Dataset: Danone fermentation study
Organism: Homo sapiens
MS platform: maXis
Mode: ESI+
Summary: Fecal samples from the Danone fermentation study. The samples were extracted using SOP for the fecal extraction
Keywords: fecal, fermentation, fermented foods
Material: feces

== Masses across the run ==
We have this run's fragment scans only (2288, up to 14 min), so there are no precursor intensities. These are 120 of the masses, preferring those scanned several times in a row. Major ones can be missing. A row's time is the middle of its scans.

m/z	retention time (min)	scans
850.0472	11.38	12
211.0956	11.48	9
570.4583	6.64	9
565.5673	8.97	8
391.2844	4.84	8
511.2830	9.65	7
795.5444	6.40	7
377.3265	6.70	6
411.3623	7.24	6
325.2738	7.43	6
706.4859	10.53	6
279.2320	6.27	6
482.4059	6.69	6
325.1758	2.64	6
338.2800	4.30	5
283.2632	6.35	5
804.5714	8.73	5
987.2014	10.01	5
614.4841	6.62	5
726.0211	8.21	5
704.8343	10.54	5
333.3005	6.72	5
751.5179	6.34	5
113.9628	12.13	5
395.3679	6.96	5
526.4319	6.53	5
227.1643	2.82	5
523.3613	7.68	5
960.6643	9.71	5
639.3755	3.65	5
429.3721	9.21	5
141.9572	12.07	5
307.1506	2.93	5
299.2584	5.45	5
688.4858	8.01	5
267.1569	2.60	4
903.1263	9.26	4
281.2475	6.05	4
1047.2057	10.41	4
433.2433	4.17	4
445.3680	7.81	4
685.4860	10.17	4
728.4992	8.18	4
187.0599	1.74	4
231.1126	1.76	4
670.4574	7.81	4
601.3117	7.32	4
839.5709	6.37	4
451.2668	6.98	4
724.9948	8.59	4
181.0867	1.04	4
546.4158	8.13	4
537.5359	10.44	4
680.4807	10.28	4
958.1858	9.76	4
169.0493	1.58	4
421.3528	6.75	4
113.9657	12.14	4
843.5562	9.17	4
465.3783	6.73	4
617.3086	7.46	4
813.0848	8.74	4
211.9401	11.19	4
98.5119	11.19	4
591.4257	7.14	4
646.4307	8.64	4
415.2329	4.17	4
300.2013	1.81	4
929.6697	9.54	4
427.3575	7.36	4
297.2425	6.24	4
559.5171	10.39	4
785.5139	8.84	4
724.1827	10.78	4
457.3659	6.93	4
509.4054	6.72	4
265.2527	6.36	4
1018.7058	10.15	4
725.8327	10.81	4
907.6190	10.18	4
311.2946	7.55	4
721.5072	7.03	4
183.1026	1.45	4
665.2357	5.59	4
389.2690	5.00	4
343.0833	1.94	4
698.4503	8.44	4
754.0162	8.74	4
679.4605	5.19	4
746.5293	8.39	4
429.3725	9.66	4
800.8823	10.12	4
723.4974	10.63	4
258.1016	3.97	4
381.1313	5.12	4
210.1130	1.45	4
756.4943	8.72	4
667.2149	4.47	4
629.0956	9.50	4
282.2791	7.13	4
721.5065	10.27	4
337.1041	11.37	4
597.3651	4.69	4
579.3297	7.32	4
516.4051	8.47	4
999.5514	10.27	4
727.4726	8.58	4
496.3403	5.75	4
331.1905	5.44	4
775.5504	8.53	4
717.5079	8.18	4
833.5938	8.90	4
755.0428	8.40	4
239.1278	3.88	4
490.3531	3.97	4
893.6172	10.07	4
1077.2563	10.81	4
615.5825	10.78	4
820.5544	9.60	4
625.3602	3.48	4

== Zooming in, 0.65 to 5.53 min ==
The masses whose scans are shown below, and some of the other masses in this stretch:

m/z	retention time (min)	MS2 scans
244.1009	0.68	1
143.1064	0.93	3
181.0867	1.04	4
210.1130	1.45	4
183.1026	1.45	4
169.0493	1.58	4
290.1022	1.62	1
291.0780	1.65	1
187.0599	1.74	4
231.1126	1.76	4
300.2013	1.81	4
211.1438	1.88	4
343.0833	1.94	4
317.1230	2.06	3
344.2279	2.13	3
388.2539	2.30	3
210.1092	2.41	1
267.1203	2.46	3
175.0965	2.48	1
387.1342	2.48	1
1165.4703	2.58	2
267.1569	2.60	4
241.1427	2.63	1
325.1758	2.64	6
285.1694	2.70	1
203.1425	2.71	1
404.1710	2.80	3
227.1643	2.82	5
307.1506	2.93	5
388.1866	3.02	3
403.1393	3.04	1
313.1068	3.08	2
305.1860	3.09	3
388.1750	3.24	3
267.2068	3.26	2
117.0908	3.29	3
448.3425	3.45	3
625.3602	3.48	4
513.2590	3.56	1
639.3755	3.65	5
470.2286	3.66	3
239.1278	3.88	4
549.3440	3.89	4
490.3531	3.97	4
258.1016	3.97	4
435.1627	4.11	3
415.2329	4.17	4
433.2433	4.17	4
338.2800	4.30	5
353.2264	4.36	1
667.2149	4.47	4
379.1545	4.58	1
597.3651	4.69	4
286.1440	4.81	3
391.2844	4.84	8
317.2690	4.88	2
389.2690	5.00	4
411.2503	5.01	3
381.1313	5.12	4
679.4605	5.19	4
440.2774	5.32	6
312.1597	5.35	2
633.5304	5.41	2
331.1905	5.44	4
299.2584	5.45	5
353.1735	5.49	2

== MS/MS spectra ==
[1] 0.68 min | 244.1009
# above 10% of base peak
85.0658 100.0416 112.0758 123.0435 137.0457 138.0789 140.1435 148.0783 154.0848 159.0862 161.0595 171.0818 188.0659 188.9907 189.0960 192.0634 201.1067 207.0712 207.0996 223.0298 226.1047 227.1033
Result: Small ions: 140.1435 C9H18N+, 123.0435 C7H7O2+, 112.0758 C6H10NO+.

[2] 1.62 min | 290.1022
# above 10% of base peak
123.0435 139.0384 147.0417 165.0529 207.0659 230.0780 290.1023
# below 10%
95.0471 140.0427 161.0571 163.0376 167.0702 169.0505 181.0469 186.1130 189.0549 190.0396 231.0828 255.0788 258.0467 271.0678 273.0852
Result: Fragments: 189.0549 C11H9O3+, 139.0384 C7H7O3+, 123.0435 C7H7O2+. Composition C15H16NO5+; not identified further. Confidence 0.93.

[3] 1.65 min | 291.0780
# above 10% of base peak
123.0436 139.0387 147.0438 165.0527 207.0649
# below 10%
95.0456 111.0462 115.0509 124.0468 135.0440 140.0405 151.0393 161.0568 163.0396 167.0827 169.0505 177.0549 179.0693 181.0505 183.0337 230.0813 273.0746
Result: Small ions: 139.0387 C7H7O3+, 123.0436 C7H7O2+.

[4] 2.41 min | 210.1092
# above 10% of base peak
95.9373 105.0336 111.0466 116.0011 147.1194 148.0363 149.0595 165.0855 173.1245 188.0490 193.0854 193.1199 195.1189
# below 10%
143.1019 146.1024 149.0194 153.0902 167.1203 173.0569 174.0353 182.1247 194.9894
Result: No annotation.

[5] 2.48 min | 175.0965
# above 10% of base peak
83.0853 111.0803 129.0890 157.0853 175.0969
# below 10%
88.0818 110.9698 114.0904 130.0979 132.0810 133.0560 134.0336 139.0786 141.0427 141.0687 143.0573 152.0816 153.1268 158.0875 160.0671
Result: Losses: H2O (water) to 157.0853. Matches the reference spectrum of Suberic acid. Formula C8H14O4, ion [M+H]+, structure O=C(O)CCCCCCC(=O)O. Class: Lipids and lipid-like molecules > Fatty Acyls.

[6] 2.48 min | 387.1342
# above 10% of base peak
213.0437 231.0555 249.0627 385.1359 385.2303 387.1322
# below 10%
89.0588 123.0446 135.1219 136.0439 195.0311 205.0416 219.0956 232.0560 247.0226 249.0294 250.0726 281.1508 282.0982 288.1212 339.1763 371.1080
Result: Reads as metal adduct ion. Confidence 0.60.

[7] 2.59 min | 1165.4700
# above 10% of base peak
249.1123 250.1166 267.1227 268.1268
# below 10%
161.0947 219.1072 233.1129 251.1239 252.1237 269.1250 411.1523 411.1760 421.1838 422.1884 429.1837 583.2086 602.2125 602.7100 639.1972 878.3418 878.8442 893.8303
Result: [2M+H]+ of C28H38O13; a weak lead is Lyoniresinol 9'-glucoside, COc1cc(C2c3c(cc(OC)c(O)c3OC)CC(CO)C2COC2OC(CO)C(O)C(O)C2O)cc(OC)c1O or something close to it. This ion alone may not settle the call. Confidence 0.54.

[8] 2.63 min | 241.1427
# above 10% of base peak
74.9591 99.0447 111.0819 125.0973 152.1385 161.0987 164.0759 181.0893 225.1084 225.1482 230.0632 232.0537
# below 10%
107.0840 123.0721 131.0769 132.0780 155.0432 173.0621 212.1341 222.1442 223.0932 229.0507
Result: Ion formula probably C13H21O4+. A better scan would help confirm this.

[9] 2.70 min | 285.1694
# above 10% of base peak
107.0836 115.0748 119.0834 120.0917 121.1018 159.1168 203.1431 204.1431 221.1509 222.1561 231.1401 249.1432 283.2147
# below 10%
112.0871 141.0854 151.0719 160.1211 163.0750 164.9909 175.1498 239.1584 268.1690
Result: Assigned ions: 203.1431 C14H19O+, 159.1168 C12H15+, 121.1018 C9H13+, 115.0748 C6H11O2+. Composition C15H25O5+; not identified further. Confidence 0.99.

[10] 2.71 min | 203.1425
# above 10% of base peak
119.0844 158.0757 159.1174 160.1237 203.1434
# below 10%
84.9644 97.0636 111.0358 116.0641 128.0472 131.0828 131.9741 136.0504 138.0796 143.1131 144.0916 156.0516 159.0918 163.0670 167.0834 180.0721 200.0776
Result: Composition C14H19O+; not identified further. A better scan would help confirm this. Confidence 0.97.

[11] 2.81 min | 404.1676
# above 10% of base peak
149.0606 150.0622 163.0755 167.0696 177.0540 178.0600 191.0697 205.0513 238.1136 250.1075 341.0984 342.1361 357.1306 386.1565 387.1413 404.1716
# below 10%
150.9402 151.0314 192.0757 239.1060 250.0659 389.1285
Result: Precursor loses NH3 to 387.1413, H2O to 386.1565.

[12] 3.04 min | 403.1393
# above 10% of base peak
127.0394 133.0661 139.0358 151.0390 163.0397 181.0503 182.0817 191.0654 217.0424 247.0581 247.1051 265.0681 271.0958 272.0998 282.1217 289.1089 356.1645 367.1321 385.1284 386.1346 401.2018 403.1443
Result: Precursor loses H2O to 385.1284, C5H8O4 to 271.0958. Small ions: 127.0394 C6H7O3+.

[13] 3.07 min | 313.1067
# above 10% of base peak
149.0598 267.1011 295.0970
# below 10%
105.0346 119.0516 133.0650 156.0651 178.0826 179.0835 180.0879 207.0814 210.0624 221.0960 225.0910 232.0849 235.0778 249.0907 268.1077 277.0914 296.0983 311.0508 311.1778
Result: Fragments: 295.0970 C18H15O4+, 267.1011 C17H15O3+, 249.0907 C17H13O2+, 149.0598 C9H9O2+. C18H17O5+; most likely C18H16O5 as [M+H]+. No structure assigned. Confidence 0.97.

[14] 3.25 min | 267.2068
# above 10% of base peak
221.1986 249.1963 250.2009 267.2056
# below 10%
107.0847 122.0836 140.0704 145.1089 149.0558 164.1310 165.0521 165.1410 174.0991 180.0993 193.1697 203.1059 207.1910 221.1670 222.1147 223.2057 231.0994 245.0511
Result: Precursor loses H2O to 249.1963. Assigned product ions: 249.1963 C15H25N2O+, 193.1697 C12H21N2+, 140.0704 C7H10NO2+, 107.0847 C8H11+. Composition C15H27N2O2+; not identified further.

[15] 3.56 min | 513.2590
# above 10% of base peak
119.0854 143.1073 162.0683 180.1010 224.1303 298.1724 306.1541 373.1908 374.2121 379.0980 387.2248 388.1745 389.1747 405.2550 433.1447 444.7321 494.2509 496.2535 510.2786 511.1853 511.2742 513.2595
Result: Small ions: 119.0854 C9H11+.

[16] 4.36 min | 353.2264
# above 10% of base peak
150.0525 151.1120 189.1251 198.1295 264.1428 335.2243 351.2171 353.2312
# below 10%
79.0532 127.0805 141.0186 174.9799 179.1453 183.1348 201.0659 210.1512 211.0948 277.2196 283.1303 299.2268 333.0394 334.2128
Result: Small ions: 151.1120 C10H15O+, 141.0186 C6H5O4+.

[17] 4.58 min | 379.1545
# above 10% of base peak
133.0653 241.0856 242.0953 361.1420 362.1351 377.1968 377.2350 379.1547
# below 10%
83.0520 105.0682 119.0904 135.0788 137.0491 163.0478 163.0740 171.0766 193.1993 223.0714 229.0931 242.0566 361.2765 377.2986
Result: Precursor loses H2O to 361.1420. Fragments: 241.0856 C15H13O3+, 133.0653 C9H9O+. Ion formula probably C23H23O5+. Confidence 0.59.

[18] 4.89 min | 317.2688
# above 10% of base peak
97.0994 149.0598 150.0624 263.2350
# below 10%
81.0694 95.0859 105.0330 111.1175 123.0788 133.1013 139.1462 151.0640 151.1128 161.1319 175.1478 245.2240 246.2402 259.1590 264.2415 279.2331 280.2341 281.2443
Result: Composition C18H37O4+; not identified further. A better scan would help confirm this.

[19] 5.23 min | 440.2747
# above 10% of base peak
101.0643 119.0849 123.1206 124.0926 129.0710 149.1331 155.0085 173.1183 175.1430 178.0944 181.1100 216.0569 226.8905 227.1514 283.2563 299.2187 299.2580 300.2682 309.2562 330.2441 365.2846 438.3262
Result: Small ions: 119.0849 C9H11+.

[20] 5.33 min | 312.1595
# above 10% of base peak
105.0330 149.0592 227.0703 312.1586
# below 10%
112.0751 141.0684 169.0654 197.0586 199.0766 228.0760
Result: Fragment formulas: 149.0592 C9H9O2+, 105.0330 C7H5O+. Composition C19H22NO3+; not identified further. Confidence 1.00. Class: Benzodioxoles.

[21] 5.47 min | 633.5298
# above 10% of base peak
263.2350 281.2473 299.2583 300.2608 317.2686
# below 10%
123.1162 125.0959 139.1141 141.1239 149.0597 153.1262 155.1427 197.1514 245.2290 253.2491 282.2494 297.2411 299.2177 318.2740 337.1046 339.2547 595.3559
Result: Composition C36H73O8+; not identified further. Confidence 1.00. Class: Fatty Acyls.

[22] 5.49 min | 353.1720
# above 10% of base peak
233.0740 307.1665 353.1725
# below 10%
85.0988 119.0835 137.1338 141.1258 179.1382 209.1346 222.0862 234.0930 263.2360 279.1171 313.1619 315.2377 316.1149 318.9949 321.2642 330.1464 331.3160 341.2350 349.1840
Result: Precursor loses CH2O2 to 307.1665. Ion formula probably C20H26NaO4+. This ion alone may not settle the call.

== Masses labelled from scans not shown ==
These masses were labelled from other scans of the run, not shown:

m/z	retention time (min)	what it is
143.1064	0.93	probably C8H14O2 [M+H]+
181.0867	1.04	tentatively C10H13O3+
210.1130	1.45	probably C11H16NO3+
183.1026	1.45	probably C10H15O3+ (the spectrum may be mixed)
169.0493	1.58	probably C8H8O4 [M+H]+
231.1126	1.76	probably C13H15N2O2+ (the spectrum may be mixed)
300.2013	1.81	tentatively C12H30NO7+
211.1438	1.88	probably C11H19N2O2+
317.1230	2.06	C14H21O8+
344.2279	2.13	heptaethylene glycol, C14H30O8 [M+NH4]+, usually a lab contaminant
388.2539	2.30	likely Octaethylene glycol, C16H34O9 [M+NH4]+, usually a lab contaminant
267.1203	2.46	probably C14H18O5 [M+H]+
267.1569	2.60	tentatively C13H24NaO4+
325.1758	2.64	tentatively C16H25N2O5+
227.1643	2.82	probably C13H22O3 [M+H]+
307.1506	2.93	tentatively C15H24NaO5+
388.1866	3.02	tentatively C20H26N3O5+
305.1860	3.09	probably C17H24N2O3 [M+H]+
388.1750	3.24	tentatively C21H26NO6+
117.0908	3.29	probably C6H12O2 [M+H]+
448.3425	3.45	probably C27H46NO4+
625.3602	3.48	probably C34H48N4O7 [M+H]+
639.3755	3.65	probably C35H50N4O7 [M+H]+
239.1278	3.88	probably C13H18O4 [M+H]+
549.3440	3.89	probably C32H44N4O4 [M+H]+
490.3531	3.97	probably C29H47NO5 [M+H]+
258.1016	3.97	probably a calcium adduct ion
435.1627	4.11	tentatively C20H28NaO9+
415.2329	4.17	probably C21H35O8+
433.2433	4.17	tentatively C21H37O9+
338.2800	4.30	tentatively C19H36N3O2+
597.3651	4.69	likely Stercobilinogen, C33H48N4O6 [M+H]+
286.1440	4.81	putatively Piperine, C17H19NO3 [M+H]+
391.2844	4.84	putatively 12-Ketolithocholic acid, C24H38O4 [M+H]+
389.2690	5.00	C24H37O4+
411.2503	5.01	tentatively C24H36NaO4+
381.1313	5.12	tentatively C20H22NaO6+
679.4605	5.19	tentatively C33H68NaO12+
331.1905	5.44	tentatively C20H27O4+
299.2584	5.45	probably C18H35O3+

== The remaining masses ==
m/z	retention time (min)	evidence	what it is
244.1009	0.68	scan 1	unlabelled
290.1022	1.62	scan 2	C15H16NO5+
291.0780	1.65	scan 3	unlabelled
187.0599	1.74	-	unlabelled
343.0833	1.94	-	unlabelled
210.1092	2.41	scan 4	unlabelled
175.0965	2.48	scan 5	putatively Suberic acid, C8H14O4 [M+H]+
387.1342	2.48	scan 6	probably a metal adduct ion
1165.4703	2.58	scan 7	tentatively Lyoniresinol 9'-glucoside or an isomer, C28H38O13 [2M+H]+
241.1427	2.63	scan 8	tentatively C13H21O4+
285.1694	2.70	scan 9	C15H25O5+
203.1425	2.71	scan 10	probably C14H19O+
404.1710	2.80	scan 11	unlabelled
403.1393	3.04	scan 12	unlabelled
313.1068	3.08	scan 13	probably C18H16O5 [M+H]+
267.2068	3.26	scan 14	probably C15H27N2O2+
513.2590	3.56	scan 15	unlabelled
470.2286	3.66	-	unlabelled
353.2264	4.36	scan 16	unlabelled
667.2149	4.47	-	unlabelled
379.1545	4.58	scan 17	tentatively C23H23O5+
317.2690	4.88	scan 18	probably C18H37O4+
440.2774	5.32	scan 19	unlabelled
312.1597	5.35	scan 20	C19H22NO3+
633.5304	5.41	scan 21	C36H73O8+
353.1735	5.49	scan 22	tentatively C20H26NaO4+